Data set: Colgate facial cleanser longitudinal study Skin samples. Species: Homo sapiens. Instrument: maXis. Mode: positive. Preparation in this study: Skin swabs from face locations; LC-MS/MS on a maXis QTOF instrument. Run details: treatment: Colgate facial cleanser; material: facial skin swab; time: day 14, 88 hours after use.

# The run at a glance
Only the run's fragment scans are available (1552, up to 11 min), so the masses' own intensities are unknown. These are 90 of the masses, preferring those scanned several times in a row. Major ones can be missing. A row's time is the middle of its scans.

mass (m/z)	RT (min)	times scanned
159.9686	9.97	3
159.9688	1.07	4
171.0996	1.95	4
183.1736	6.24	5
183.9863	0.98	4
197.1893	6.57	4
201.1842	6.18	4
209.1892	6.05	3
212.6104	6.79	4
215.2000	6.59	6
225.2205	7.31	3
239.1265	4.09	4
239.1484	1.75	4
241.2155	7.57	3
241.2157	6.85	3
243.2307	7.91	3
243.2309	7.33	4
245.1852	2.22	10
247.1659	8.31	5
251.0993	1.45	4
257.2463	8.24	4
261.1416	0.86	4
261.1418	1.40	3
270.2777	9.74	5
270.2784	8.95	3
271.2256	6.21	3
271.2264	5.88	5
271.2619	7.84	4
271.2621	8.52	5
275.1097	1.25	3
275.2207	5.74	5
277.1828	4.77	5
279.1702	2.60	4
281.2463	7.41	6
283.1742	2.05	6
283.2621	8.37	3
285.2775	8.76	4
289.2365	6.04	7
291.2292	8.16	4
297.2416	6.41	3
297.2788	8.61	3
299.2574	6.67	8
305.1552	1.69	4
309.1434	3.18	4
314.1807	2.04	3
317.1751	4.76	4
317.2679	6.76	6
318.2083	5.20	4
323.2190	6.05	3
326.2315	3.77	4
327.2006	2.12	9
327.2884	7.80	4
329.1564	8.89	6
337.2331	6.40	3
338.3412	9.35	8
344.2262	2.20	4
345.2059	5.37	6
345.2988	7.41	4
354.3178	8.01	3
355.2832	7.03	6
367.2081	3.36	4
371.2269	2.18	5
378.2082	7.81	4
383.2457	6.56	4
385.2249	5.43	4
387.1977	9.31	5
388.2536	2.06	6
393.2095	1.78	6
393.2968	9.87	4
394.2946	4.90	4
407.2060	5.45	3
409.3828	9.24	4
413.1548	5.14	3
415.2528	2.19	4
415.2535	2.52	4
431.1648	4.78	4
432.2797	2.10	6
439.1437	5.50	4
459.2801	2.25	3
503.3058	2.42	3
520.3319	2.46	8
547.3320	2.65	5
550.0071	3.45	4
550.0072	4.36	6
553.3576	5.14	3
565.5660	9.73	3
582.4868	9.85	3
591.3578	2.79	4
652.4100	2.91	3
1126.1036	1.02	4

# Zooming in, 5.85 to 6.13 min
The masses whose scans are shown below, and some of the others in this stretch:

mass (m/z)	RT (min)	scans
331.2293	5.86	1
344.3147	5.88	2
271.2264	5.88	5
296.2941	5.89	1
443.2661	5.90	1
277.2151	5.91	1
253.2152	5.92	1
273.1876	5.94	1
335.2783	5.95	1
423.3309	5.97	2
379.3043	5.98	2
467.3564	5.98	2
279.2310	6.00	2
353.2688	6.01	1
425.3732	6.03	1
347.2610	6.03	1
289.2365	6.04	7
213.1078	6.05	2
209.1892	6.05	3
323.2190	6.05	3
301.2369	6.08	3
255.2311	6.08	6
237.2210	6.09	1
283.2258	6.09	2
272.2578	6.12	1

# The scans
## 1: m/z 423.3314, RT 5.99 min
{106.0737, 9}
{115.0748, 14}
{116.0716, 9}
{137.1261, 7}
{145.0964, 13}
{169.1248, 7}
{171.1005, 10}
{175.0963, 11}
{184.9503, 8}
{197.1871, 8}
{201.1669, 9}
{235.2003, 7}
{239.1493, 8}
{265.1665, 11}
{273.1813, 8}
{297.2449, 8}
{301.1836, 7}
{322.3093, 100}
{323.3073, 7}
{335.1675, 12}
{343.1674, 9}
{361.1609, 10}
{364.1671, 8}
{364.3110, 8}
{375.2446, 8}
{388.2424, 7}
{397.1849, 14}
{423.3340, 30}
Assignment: Ion formula probably C22H47O7+. A better scan would help confirm this.

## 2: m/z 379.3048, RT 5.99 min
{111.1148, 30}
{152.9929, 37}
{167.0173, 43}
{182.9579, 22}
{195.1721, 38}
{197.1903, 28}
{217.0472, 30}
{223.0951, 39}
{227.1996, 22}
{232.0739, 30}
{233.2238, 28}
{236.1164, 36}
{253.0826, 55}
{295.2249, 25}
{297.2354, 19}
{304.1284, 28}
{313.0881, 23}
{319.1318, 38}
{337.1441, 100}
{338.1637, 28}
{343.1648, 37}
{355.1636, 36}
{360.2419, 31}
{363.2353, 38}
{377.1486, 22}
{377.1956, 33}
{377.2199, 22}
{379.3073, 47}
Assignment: Ion formula probably C20H43O6+. A better scan would help confirm this. Much of the strong signal is not assigned to this ion.

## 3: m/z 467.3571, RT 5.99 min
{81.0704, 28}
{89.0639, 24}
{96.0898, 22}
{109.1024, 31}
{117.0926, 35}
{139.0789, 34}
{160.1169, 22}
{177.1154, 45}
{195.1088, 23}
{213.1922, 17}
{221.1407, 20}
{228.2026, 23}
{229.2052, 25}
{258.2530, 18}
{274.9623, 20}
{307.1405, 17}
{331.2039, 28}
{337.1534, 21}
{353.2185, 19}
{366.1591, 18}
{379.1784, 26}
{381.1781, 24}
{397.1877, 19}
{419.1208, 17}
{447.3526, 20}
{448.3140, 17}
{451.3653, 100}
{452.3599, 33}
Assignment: Ion formula C24H51O8+; adduct and structure open. A better scan would help confirm this. Much of the strong signal is not assigned to this ion.

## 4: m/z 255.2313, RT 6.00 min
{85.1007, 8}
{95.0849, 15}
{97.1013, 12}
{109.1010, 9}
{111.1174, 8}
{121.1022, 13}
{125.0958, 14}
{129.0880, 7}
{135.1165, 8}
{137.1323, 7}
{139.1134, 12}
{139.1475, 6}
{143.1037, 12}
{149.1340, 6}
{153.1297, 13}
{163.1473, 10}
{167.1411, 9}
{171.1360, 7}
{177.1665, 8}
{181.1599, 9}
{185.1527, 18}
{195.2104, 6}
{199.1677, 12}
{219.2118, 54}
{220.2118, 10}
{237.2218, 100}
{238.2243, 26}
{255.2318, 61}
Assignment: Ion C16H31O2+, likely [M+H]+ of C16H30O2; structure open.
Assigned peaks:
  85.1007 C6H13+
  95.0849 C7H11+
  97.1013 C7H13+
  109.1010 C8H13+
  111.1174 C8H15+
  121.1022 C9H13+
  125.0958 C8H13O+
  135.1165 C10H15+
  137.1323 C10H17+
  139.1475 C10H19+
  181.1599 C12H21O+ (loss of C4H10O)
  185.1527 C11H21O2+ (loss of C5H10)
  195.2104 C14H27+ (loss of C2H4O2)
  199.1677 C12H23O2+ (loss of C4H8)
  219.2118 C16H27+ (loss of 2 H2O)
  237.2218 C16H29O+ (loss of H2O)
  255.2318 precursor

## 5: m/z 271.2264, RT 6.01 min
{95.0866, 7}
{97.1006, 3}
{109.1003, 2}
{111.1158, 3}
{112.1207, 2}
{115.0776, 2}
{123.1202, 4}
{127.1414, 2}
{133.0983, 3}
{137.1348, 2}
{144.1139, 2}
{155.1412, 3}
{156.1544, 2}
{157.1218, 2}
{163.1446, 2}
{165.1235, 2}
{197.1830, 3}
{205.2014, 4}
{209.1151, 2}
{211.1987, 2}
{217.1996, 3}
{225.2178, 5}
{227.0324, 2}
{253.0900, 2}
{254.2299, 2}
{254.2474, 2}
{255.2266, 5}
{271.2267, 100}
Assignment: Ion formula probably C16H31O3+.

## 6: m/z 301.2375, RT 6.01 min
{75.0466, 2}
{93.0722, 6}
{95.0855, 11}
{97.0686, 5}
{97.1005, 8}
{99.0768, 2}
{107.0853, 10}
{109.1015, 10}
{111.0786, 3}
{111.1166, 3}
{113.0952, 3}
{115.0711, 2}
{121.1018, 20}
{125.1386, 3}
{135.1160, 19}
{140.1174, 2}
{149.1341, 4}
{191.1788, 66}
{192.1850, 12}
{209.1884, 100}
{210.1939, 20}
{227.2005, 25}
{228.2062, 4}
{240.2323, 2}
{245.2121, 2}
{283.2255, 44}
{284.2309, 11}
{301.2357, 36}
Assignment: A weak lead: MG 14:1, C17H32O4, [M+H]+.
Assigned peaks:
  95.0855 C7H11+
  97.1005 C7H13+
  107.0853 C8H11+
  109.1015 C8H13+
  121.1018 C9H13+
  135.1160 C10H15+
  191.1788 C14H23+
  209.1884 C14H25O+ (loss of C3H8O3)
  227.2005 C14H27O2+ (loss of C3H6O2)
  283.2255 C17H31O3+ (loss of H2O)
  301.2357 precursor

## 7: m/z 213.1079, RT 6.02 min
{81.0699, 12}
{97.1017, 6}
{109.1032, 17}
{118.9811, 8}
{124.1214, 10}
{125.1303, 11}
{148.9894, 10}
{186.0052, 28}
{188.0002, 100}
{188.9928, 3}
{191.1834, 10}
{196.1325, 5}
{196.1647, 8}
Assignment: By mass alone: 97.1017 C7H13+. Formula: undetermined. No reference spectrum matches.

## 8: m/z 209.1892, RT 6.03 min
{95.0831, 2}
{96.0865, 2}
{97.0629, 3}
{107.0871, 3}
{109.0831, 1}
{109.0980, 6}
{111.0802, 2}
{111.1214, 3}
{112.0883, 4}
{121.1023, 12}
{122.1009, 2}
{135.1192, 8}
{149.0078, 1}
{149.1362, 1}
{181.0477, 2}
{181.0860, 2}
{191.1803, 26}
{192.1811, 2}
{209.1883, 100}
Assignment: Ion formula C14H25O+; adduct and structure open. A better scan would help confirm this.
Assigned peaks:
  111.0802 C7H11O+ (loss of C7H14)
  121.1023 C9H13+ (loss of C5H12O)
  191.1803 C14H23+ (loss of H2O)
  209.1883 precursor

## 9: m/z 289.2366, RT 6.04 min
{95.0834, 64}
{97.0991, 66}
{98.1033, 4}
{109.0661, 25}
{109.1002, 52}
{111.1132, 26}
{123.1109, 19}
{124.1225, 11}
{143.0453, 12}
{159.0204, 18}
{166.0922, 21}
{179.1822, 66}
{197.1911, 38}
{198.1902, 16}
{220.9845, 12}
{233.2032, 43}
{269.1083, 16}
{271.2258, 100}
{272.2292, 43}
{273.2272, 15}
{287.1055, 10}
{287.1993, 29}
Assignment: A weak lead: MG 13:0, C16H32O4, [M+H]+. Much of the strong signal is not assigned to this ion.

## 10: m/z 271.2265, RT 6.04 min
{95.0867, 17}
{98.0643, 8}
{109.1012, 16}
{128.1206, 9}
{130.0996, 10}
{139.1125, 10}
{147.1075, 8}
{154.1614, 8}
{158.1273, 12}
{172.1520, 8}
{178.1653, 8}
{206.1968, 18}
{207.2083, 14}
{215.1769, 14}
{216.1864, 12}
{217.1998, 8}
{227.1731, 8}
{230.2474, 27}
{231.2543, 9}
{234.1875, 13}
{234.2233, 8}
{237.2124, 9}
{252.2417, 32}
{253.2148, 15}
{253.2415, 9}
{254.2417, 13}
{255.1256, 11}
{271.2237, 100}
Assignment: Mass differences fit H2O to 253.2148. By mass alone: 139.1125 C9H15O+, 109.1012 C8H13+, 95.0867 C7H11+. Formula: undetermined. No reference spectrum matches.

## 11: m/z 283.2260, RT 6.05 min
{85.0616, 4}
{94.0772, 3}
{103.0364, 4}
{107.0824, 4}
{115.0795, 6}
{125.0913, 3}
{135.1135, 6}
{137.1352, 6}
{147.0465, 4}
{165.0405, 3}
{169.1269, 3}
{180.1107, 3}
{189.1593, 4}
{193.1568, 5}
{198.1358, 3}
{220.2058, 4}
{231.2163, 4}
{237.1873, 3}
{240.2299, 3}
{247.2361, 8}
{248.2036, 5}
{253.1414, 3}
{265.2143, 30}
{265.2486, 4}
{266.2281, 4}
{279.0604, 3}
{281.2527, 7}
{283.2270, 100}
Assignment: Ion formula probably C17H31O3+.

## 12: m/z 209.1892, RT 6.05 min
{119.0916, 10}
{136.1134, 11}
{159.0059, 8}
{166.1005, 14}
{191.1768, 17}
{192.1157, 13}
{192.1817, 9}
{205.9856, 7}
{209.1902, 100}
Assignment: Ion formula C14H25O+; adduct and structure open. A better scan would help confirm this.

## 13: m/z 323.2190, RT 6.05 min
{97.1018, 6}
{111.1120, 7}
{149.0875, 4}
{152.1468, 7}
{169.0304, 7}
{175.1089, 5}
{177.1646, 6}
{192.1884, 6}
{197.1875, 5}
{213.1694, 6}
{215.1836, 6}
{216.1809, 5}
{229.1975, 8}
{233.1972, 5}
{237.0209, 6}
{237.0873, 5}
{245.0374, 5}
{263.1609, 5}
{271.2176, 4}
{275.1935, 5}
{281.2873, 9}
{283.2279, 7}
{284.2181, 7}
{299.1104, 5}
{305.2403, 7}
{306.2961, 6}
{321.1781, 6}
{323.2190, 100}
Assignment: Elutes with scan 6, and together they fit one molecule, C17H32O4, as [M+H]+ there and [M+Na]+ here. From this scan alone: Ion formula probably C19H31O4+. A better scan would help confirm this.

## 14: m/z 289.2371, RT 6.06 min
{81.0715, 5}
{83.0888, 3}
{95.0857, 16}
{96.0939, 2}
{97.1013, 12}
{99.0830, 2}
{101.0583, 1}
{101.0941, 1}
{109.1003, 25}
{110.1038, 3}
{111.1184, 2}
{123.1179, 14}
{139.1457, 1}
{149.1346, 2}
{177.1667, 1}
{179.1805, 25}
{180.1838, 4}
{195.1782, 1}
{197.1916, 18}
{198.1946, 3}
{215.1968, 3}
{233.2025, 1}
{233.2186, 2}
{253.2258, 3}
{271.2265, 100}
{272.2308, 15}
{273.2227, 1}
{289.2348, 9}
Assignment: A weak lead: MG 13:0, C16H32O4, [M+H]+.
Assigned peaks:
  95.0857 C7H11+
  97.1013 C7H13+
  109.1003 C8H13+
  123.1179 C9H15+
  179.1805 C13H23+
  271.2265 C16H31O3+ (loss of H2O)
  289.2348 precursor

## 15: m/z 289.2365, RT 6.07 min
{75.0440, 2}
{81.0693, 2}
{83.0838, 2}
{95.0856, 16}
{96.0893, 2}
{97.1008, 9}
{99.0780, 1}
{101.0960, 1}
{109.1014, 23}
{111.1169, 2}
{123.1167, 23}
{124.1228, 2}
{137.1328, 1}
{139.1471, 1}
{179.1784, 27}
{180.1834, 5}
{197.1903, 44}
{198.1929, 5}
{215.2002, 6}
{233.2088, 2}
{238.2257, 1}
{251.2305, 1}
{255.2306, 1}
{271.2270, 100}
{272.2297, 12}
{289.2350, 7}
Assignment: A weak lead: MG 13:0, C16H32O4, [M+H]+.
Assigned peaks:
  95.0856 C7H11+
  97.1008 C7H13+
  109.1014 C8H13+
  123.1167 C9H15+
  179.1784 C13H23+
  197.1903 C13H25O+ (loss of C3H8O3)
  215.2002 C13H27O2+ (loss of C3H6O2)
  271.2270 C16H31O3+ (loss of H2O)
  289.2350 precursor

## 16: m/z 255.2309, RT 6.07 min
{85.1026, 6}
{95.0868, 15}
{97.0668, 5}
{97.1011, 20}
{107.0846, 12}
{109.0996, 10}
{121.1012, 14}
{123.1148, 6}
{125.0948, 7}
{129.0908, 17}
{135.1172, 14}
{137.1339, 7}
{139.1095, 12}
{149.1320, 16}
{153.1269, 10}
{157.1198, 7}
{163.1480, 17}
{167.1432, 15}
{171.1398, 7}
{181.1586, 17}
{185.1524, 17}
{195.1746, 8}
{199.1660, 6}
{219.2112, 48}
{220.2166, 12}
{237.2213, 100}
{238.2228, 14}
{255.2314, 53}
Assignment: Ion formula C16H31O2+; adduct and structure open.
Assigned peaks:
  97.1011 C7H13+
  107.0846 C8H11+
  121.1012 C9H13+
  125.0948 C8H13O+
  129.0908 C7H13O2+
  135.1172 C10H15+
  153.1269 C10H17O+
  167.1432 C11H19O+ (loss of C5H12O)
  181.1586 C12H21O+ (loss of C4H10O)
  185.1524 C11H21O2+ (loss of C5H10)
  195.1746 C13H23O+ (loss of C3H8O)
  219.2112 C16H27+ (loss of 2 H2O)
  237.2213 C16H29O+ (loss of H2O)
  255.2314 precursor

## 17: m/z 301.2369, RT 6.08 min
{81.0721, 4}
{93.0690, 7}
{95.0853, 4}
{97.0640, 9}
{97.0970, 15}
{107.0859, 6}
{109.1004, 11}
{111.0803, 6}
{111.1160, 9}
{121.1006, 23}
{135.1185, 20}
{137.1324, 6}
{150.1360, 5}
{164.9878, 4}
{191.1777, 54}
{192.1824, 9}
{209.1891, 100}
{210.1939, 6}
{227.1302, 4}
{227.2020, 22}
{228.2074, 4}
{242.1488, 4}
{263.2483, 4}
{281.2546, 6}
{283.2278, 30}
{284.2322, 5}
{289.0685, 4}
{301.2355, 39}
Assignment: Ion C17H33O4+, likely [M+H]+ of C17H32O4; structure open.
Assigned peaks:
  93.0690 C7H9+
  95.0853 C7H11+
  97.0640 C6H9O+
  107.0859 C8H11+
  109.1004 C8H13+
  111.0803 C7H11O+
  111.1160 C8H15+
  121.1006 C9H13+
  137.1324 C10H17+
  191.1777 C14H23+
  209.1891 C14H25O+ (loss of C3H8O3)
  227.2020 C14H27O2+ (loss of C3H6O2)
  283.2278 C17H31O3+ (loss of H2O)
  301.2355 precursor

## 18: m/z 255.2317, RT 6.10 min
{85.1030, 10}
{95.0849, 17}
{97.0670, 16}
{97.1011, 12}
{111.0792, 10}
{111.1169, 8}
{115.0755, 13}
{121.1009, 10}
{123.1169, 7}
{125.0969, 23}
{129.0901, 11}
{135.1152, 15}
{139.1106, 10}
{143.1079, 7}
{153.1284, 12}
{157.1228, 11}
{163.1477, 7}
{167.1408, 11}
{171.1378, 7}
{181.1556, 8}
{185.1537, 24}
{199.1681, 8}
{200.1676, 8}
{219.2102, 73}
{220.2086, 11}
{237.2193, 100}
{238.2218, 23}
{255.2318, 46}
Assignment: Ion formula C16H31O2+; adduct and structure open.
Assigned peaks:
  95.0849 C7H11+
  97.1011 C7H13+
  111.0792 C7H11O+
  111.1169 C8H15+
  115.0755 C6H11O2+
  121.1009 C9H13+
  123.1169 C9H15+
  125.0969 C8H13O+
  129.0901 C7H13O2+
  139.1106 C9H15O+
  153.1284 C10H17O+
  157.1228 C9H17O2+ (loss of C7H14)
  171.1378 C10H19O2+ (loss of C6H12)
  185.1537 C11H21O2+ (loss of C5H10)
  199.1681 C12H23O2+ (loss of C4H8)
  219.2102 C16H27+ (loss of 2 H2O)
  237.2193 C16H29O+ (loss of H2O)
  255.2318 precursor

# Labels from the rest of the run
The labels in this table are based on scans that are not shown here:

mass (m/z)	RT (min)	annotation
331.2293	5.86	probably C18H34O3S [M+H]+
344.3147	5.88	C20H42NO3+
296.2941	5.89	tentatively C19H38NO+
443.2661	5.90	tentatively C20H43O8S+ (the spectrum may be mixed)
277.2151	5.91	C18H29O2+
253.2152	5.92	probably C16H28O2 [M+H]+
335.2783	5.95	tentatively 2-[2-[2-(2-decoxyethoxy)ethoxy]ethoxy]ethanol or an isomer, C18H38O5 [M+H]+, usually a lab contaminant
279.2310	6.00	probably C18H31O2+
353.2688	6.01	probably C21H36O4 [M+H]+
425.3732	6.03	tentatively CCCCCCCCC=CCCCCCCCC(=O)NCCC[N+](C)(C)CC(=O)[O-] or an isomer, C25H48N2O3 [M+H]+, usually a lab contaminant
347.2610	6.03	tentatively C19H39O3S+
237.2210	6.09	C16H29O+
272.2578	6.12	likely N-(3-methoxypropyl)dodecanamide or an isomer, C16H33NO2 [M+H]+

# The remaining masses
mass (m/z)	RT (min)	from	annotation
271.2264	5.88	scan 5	tentatively C16H31O3+
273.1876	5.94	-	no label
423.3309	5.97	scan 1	tentatively C22H47O7+
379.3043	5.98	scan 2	tentatively C20H43O6+ (the spectrum may be mixed)
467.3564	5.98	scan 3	probably C24H51O8+ (the spectrum may be mixed)
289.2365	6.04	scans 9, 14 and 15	tentatively MG 13:0, C16H32O4 [M+H]+ (the spectrum may be mixed), often an added standard
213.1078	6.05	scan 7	no label
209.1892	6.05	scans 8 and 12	probably C14H25O+
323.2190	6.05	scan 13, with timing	tentatively C19H31O4+, though it may just be [M+Na]+ of the molecule that gives 301.2369 (tentatively MG 14:1)
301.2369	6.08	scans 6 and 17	tentatively MG 14:1, C17H32O4 [M+H]+
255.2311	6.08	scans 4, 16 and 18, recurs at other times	probably C16H30O2 [M+H]+ (perhaps background, or a peak's tail)
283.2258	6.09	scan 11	tentatively C17H31O3+